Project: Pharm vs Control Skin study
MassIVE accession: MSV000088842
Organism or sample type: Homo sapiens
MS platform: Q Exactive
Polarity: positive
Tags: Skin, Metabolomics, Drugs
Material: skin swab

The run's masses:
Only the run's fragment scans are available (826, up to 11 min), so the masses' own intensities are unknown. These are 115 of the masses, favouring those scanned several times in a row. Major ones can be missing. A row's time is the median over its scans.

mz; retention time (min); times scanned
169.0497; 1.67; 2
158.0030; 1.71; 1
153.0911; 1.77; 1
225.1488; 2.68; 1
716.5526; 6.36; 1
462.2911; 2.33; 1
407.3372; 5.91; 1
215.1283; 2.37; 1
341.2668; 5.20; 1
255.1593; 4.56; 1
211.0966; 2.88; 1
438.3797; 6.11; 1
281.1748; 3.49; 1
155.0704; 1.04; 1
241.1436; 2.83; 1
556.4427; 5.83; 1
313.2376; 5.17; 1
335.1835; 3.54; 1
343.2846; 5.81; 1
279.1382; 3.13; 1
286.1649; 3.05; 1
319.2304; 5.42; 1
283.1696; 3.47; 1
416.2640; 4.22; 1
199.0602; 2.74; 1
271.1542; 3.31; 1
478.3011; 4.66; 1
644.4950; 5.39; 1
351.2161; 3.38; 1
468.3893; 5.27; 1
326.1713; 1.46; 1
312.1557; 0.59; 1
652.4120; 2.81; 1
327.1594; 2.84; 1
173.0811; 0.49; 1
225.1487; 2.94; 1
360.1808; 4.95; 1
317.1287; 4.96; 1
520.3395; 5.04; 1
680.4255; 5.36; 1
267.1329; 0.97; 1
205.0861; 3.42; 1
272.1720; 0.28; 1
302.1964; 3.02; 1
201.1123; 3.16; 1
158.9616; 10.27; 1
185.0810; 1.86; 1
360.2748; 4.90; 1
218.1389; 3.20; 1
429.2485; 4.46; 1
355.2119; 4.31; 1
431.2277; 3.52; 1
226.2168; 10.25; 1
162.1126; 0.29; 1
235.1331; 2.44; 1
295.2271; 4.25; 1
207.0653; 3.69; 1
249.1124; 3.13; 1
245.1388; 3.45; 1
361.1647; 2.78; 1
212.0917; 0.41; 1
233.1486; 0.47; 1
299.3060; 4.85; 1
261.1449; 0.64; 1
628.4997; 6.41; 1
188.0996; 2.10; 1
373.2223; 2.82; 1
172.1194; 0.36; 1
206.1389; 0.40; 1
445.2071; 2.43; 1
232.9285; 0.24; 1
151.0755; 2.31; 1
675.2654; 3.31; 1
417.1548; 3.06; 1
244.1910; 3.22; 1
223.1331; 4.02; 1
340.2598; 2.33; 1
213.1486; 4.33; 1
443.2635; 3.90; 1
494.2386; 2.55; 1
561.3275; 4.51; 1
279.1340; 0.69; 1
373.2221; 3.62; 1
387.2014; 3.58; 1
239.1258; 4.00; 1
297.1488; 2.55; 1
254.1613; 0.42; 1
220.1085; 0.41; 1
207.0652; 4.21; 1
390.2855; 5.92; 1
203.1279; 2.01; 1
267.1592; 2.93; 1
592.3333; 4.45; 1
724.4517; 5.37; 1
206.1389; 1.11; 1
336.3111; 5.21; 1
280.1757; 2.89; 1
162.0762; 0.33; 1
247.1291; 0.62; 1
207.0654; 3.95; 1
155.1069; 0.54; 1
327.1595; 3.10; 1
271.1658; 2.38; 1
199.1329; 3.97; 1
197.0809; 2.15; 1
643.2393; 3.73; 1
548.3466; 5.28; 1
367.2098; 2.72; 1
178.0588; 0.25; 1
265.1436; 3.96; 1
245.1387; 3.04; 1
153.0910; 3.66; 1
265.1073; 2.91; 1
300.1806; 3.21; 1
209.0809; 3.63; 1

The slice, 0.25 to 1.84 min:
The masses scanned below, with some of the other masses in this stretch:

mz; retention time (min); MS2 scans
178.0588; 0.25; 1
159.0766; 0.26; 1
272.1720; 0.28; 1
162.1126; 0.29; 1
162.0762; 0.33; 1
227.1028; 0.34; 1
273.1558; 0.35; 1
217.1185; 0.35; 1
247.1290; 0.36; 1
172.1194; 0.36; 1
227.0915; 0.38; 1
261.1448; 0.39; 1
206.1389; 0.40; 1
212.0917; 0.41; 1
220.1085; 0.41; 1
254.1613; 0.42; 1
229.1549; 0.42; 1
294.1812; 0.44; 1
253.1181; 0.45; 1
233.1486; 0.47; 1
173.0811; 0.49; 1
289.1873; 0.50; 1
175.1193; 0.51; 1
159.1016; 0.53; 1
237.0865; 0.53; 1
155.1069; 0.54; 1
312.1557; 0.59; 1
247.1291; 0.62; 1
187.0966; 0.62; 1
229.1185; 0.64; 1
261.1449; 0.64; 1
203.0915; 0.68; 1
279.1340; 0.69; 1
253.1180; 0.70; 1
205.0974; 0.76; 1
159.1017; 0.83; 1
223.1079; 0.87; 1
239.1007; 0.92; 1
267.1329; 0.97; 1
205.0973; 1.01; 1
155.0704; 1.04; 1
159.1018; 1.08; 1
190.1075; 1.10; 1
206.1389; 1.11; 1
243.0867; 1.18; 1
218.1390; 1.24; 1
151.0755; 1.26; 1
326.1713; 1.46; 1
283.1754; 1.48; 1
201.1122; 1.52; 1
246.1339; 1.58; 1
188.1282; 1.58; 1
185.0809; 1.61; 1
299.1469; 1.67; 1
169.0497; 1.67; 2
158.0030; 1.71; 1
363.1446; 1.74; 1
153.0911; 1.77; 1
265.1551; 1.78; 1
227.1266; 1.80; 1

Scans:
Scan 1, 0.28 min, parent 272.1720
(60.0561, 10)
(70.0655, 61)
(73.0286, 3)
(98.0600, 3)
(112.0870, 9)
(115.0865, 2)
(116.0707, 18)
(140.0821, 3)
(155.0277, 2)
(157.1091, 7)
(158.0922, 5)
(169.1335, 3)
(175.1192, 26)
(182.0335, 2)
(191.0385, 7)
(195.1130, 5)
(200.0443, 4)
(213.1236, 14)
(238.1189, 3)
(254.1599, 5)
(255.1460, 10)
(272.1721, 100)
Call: [M+H]+ of C11H21N5O3. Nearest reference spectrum Prolylarginine, C(CCC(NC(=O)C1CCCN1)C(=O)O)NC(=N)N; the fit is partial, so an isomer is as likely.

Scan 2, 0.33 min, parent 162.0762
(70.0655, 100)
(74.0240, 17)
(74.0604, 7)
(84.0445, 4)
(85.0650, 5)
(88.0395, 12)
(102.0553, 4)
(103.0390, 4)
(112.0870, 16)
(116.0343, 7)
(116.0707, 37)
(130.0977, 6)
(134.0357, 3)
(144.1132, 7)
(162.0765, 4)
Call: Likely formula C6H11NO4 ([M+H]+, ion C6H12NO4+). Confidence 0.97.

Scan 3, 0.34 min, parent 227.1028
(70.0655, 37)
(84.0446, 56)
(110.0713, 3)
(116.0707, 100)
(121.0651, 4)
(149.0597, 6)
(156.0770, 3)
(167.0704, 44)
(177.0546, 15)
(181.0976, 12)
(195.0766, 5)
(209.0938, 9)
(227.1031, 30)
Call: Assigned product ions: 167.0704 C9H11O3+, 116.0707 C5H10NO2+, 84.0446 C4H6NO+. C10H14N2O4, [M+H]+: PyroGlu-Pro or an isomer (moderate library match). O=C(O)C1CCCN1C(=O)C1CCC(=O)N1

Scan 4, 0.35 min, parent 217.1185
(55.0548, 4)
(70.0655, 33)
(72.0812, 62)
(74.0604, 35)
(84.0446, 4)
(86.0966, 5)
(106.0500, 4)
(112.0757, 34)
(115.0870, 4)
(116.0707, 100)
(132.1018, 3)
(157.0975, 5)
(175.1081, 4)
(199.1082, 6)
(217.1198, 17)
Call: Likely formula C9H16N2O4 ([M+H]+, ion C9H17N2O4+). Confidence 0.98. Class: Carboxylic acids and derivatives.

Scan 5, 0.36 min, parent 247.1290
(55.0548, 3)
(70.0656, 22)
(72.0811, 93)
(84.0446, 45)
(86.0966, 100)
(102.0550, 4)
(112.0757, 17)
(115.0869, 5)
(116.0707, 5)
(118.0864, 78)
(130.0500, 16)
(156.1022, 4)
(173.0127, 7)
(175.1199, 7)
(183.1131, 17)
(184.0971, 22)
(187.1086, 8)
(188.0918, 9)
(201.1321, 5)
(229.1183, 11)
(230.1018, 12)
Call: Likely formula C10H18N2O5 ([M+H]+, ion C10H19N2O5+). Confidence 0.95.
Ranked candidates for C10H18N2O5 [M+H]+: gamma-glutamylvaline, CC(C)C(NC(=O)CCC(N)C(=O)O)C(=O)O, p=25%; H-glu-val-oh, CC(C)C(NC(=O)C(N)CCC(=O)O)C(=O)O, p=7%; Asp-Ile, CCC(C)C(NC(=O)C(N)CC(=O)O)C(=O)O, p=5%; 2-amino-5-[[(1S)-1-carboxybutyl]amino]-5-oxopentanoic acid, CCCC(NC(=O)CCC(N)C(=O)O)C(=O)O, p=4%; not listed, p=59%

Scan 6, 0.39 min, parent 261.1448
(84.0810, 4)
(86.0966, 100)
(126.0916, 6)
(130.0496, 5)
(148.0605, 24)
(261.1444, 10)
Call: C11H20N2O5, seen as [M+H]+. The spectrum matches Leu-Glu, CC(C)CC(N)C(=O)NC(CCC(=O)O)C(=O)O (MSI level 2). Could also be Isoleucylglutamate (CCC(C)C(N)C(=O)NC(CCC(=O)O)C(=O)O).

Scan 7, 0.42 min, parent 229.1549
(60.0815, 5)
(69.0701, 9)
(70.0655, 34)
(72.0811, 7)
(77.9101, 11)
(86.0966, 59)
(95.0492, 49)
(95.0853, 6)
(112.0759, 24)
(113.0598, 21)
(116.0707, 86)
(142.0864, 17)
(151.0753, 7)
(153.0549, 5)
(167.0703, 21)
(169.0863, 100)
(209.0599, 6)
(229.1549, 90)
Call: Fragment formulas: 169.0863 C9H13O3+, 116.0707 C5H10NO2+, 86.0966 C5H12N+. Likely formula C11H20N2O3 ([M+H]+, ion C11H21N2O3+). Confidence 0.94. Class: Carboxylic acids and derivatives.
Ranked candidates for C11H20N2O3 [M+H]+: H-Ile-Pro-OH, CCC(C)C(N)C(=O)N1CCCC1C(=O)O, p=15%; Leucylproline, CC(C)CC(N)C(=O)N1CCCC1C(=O)O, p=14%; not listed, p=71%

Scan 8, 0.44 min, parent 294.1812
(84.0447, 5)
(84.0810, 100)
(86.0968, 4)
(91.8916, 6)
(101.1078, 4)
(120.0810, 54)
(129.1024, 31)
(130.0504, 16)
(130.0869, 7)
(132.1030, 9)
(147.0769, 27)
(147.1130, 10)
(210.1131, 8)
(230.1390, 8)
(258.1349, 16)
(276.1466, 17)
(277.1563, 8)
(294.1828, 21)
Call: Fragment formulas: 147.0769 C5H11N2O3+, 129.1024 C6H13N2O+, 120.0810 C8H10N+, 84.0810 C5H10N+. Likely formula C15H23N3O3 ([M+H]+, ion C15H24N3O3+). Confidence 0.99.
Ranked candidates for C15H23N3O3 [M+H]+: Lysylphenylalanine, NCCCCC(N)C(=O)NC(Cc1ccccc1)C(=O)O, p=47%; phenylalanyllysine, NCCCCC(NC(=O)C(N)Cc1ccccc1)C(=O)O, p=11%; not listed, p=42%

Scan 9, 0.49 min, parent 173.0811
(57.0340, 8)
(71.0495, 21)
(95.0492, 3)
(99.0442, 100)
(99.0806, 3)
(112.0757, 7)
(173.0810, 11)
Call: Assigned ions: 99.0442 C5H7O2+, 71.0495 C4H7O+. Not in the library, but it fragments like 4,6-dioxoheptanoic acid (CC(=O)CC(=O)CCC(=O)O) offset by +14.0157 = +CH2. (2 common, 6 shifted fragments) That gives C8H12O4 ([M+H]+). The scaffold is a hypothesis.

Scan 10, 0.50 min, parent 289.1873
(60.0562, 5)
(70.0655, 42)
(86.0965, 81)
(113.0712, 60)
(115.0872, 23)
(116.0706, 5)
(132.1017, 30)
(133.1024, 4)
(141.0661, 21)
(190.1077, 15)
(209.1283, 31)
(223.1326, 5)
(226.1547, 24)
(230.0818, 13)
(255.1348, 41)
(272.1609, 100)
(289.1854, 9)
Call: Fragment formulas: 272.1609 C12H22N3O4+, 113.0712 C5H9N2O+, 86.0965 C5H12N+, 70.0655 C4H8N+. Likely formula C12H24N4O4 ([M+H]+, ion C12H25N4O4+). Confidence 0.99.
Ranked candidates for C12H24N4O4 [M+H]+: CCC(C)C(NC(=O)C(N)CCCNC(N)=O)C(=O)O (in silico), p=8%; CC(C)CC(NC(=O)C(N)CCCNC(N)=O)C(=O)O (in silico), p=5%; not listed, p=87%

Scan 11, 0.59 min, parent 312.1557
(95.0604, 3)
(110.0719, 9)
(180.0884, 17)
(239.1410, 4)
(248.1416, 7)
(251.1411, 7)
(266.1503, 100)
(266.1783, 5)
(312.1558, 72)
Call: Fragment formulas: 266.1503 C13H20N3O3+, 110.0719 C5H8N3+. Likely formula C14H21N3O5 ([M+H]+, ion C14H22N3O5+). Confidence 0.95.
Ranked candidates for C14H21N3O5 [M+H]+: O=C(O)CCCCCCC(=O)NC(Cc1cnc[nH]1)C(=O)O (in silico), p=16%; not listed, p=84%

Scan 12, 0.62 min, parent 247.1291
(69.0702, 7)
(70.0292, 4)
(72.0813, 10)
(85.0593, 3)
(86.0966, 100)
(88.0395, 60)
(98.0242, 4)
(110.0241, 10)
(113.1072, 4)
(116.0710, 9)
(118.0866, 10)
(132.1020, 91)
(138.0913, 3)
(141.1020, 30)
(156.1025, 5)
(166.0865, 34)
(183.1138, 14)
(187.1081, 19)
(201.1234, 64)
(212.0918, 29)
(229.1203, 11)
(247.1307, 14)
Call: Level 3: C10H18N2O5 | [M+H]+ | aspartylleucine or isomer | CC(C)CC(NC(=O)C(N)CC(=O)O)C(=O)O

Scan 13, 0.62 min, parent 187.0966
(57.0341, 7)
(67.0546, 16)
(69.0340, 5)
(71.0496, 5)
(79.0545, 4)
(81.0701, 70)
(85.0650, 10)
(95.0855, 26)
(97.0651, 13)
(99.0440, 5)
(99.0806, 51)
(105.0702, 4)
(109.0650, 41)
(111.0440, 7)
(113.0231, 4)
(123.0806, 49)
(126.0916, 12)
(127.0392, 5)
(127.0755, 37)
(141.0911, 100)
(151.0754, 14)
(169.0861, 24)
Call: Fragments: 141.0911 C8H13O2+, 127.0755 C7H11O2+, 123.0806 C8H11O+, 109.0650 C7H9O+, 99.0806 C6H11O+, 81.0701 C6H9+. Likely formula C9H14O4 ([M+H]+, ion C9H15O4+). Confidence 0.95.

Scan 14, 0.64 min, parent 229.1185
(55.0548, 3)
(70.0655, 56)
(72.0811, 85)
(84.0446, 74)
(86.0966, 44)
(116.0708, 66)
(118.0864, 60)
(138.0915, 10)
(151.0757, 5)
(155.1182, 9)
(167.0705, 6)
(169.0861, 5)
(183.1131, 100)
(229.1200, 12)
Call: Elutes with scan 12, and the two masses fit one molecule, C10H18N2O5, as [M+H]+ there and [M+H-H2O]+ here. The ion is then C10H17N2O4+.
Ranked candidates for C10H16N2O4 [M+H]+: Pyroglutamylvaline, CC(C)C(NC(=O)C1CCC(=O)N1)C(=O)O, p=29%; 3-(3,6-dioxo-5-propan-2-ylpiperazin-2-yl)propanoic acid, CC(C)C1NC(=O)C(CCC(=O)O)NC1=O, p=7%; not listed, p=64%

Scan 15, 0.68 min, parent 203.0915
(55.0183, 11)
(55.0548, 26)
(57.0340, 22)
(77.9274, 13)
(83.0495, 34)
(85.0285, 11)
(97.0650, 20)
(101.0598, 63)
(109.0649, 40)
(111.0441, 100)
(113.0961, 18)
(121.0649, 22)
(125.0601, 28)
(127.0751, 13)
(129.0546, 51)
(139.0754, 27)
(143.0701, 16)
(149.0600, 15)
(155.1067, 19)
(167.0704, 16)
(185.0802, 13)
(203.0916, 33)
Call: The ion is C9H15O5+. Confidence 0.98.

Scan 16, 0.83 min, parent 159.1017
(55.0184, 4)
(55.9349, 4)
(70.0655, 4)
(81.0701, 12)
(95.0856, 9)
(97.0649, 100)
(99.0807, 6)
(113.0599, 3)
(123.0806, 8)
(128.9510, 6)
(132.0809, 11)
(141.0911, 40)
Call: Fragments: 141.0911 C8H13O2+, 97.0649 C6H9O+, 81.0701 C6H9+. Likely formula C8H14O3 ([M+H]+, ion C8H15O3+). Confidence 0.95.

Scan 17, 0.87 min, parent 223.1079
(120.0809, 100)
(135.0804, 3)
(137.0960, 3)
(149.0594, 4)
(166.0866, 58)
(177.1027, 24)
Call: Fragment formulas: 177.1027 C10H13N2O+, 166.0866 C9H12NO2+, 120.0809 C8H10N+. Glycyl-phenylalanine, NCC(=O)NC(Cc1ccccc1)C(=O)O or a close isomer (C11H14N2O3, [M+H]+). Confidence 0.93. Class: Carboxylic acids and derivatives.

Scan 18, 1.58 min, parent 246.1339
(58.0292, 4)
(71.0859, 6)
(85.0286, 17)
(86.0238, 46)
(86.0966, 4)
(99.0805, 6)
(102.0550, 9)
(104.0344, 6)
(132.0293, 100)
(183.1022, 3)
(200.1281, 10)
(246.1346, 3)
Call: Losses from the precursor: CH2O2 to 200.1281. Likely formula C11H19NO5 ([M+H]+, ion C11H20NO5+). Confidence 0.85. Class: Carboxylic acids and derivatives.
Ranked candidates for C11H19NO5 [M+H]+: CCCCCC(=O)CC(NCC(=O)O)C(=O)O (in silico), p=12%; not listed, p=88%

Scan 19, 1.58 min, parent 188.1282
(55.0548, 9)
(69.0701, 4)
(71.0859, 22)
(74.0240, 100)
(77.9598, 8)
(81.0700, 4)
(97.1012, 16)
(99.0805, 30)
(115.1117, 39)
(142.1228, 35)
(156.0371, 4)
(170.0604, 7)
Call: Losses from the precursor: CH2O2 to 142.1228. Tentatively 2-amino-4-oxononanoic acid, CCCCCC(=O)CC(N)C(=O)O (C9H17NO3, [M+H]+). Confidence 0.69.
Ranked candidates for C9H17NO3 [M+H]+: 2-amino-4-oxononanoic acid, CCCCCC(=O)CC(N)C(=O)O, p=69%; not listed, p=31%

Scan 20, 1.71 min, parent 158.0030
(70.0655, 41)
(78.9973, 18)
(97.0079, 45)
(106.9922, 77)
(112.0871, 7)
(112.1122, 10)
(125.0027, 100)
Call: Not annotated.

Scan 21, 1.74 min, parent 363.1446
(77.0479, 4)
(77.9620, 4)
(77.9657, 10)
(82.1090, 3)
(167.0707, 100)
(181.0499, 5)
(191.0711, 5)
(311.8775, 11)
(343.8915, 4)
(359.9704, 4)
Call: Tentative composition C19H23O7+. Confidence 0.63.

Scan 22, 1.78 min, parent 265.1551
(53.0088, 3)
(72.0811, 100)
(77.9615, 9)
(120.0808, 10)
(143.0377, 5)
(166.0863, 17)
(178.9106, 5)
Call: Likely Valylphenylalanine, CC(C)C(N)C(=O)NC(Cc1ccccc1)C(=O)O or a close isomer (C14H20N2O3, [M+H]+). Confidence 0.75.

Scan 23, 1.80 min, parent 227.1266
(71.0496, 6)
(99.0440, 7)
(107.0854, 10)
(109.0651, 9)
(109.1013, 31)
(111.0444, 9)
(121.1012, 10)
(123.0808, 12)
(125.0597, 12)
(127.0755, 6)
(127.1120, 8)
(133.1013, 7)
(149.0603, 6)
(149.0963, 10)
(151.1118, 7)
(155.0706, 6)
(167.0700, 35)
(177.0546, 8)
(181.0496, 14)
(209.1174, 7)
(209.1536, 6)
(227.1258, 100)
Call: Small ions: 149.0963 C10H13O+, 125.0597 C7H9O2+, 123.0808 C8H11O+, 109.1013 C8H13+, 107.0854 C8H11+.

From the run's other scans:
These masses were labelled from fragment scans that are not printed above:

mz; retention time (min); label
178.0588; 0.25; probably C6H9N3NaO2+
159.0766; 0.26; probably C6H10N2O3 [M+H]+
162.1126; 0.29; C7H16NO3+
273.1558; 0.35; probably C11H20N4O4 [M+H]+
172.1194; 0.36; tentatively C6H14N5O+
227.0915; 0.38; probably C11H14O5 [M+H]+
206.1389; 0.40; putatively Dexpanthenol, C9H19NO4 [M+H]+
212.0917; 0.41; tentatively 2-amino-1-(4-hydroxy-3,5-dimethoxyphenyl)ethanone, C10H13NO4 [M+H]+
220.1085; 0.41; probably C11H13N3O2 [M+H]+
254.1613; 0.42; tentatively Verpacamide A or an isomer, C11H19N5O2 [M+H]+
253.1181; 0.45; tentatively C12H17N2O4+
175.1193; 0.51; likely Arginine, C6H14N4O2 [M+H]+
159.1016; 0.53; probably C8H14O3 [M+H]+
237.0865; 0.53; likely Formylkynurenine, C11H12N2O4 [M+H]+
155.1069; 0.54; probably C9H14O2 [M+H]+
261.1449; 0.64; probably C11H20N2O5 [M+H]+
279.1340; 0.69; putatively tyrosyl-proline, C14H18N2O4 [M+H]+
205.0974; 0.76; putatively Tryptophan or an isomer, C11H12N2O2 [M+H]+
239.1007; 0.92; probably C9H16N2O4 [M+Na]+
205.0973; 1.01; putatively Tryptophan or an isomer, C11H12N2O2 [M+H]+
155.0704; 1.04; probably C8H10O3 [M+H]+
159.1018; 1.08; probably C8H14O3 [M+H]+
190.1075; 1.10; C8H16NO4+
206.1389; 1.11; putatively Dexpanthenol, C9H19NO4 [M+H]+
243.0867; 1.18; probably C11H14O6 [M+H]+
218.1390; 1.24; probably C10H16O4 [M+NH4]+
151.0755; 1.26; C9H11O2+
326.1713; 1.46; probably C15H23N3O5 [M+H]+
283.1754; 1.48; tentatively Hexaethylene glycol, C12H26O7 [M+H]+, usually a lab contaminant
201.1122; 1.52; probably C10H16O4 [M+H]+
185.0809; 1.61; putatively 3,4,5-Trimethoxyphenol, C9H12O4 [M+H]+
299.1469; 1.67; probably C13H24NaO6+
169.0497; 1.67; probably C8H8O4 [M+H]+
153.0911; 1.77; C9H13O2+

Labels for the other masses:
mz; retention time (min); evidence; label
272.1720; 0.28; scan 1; tentatively Prolylarginine or an isomer, C11H21N5O3 [M+H]+
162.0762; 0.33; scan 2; probably C6H11NO4 [M+H]+
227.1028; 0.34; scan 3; tentatively PyroGlu-Pro or an isomer, C10H14N2O4 [M+H]+
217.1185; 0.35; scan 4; probably C9H16N2O4 [M+H]+
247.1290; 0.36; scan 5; probably C10H18N2O5 [M+H]+
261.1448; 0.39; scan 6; putatively Leu-Glu or an isomer, C11H20N2O5 [M+H]+
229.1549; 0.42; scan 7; probably C11H20N2O3 [M+H]+
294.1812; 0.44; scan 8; probably C15H23N3O3 [M+H]+
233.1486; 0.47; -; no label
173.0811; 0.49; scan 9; probably C8H12O4 [M+H]+
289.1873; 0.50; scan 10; probably C12H24N4O4 [M+H]+
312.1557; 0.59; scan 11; probably C14H21N3O5 [M+H]+
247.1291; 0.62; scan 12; tentatively aspartylleucine or an isomer, C10H18N2O5 [M+H]+
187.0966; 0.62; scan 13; probably C9H14O4 [M+H]+
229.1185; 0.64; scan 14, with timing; probably [M+H-H2O]+ of the molecule that gives 247.1291 (tentatively aspartylleucine or an isomer)
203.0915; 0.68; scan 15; C9H15O5+
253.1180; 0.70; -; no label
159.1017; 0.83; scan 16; probably C8H14O3 [M+H]+
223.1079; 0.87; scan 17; Glycyl-phenylalanine or an isomer, C11H14N2O3 [M+H]+
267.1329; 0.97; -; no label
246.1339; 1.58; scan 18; probably C11H19NO5 [M+H]+
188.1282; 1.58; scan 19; tentatively 2-amino-4-oxononanoic acid, C9H17NO3 [M+H]+
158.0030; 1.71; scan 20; no label
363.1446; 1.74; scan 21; tentatively C19H23O7+
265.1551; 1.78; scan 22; likely Valylphenylalanine or an isomer, C14H20N2O3 [M+H]+
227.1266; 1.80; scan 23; no label

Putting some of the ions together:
- At 0.62 min, 2 masses probably come from one molecule, tentatively aspartylleucine or an isomer (C10H18N2O5): 247.1291 [M+H]+ and 229.1185 [M+H-H2O]+.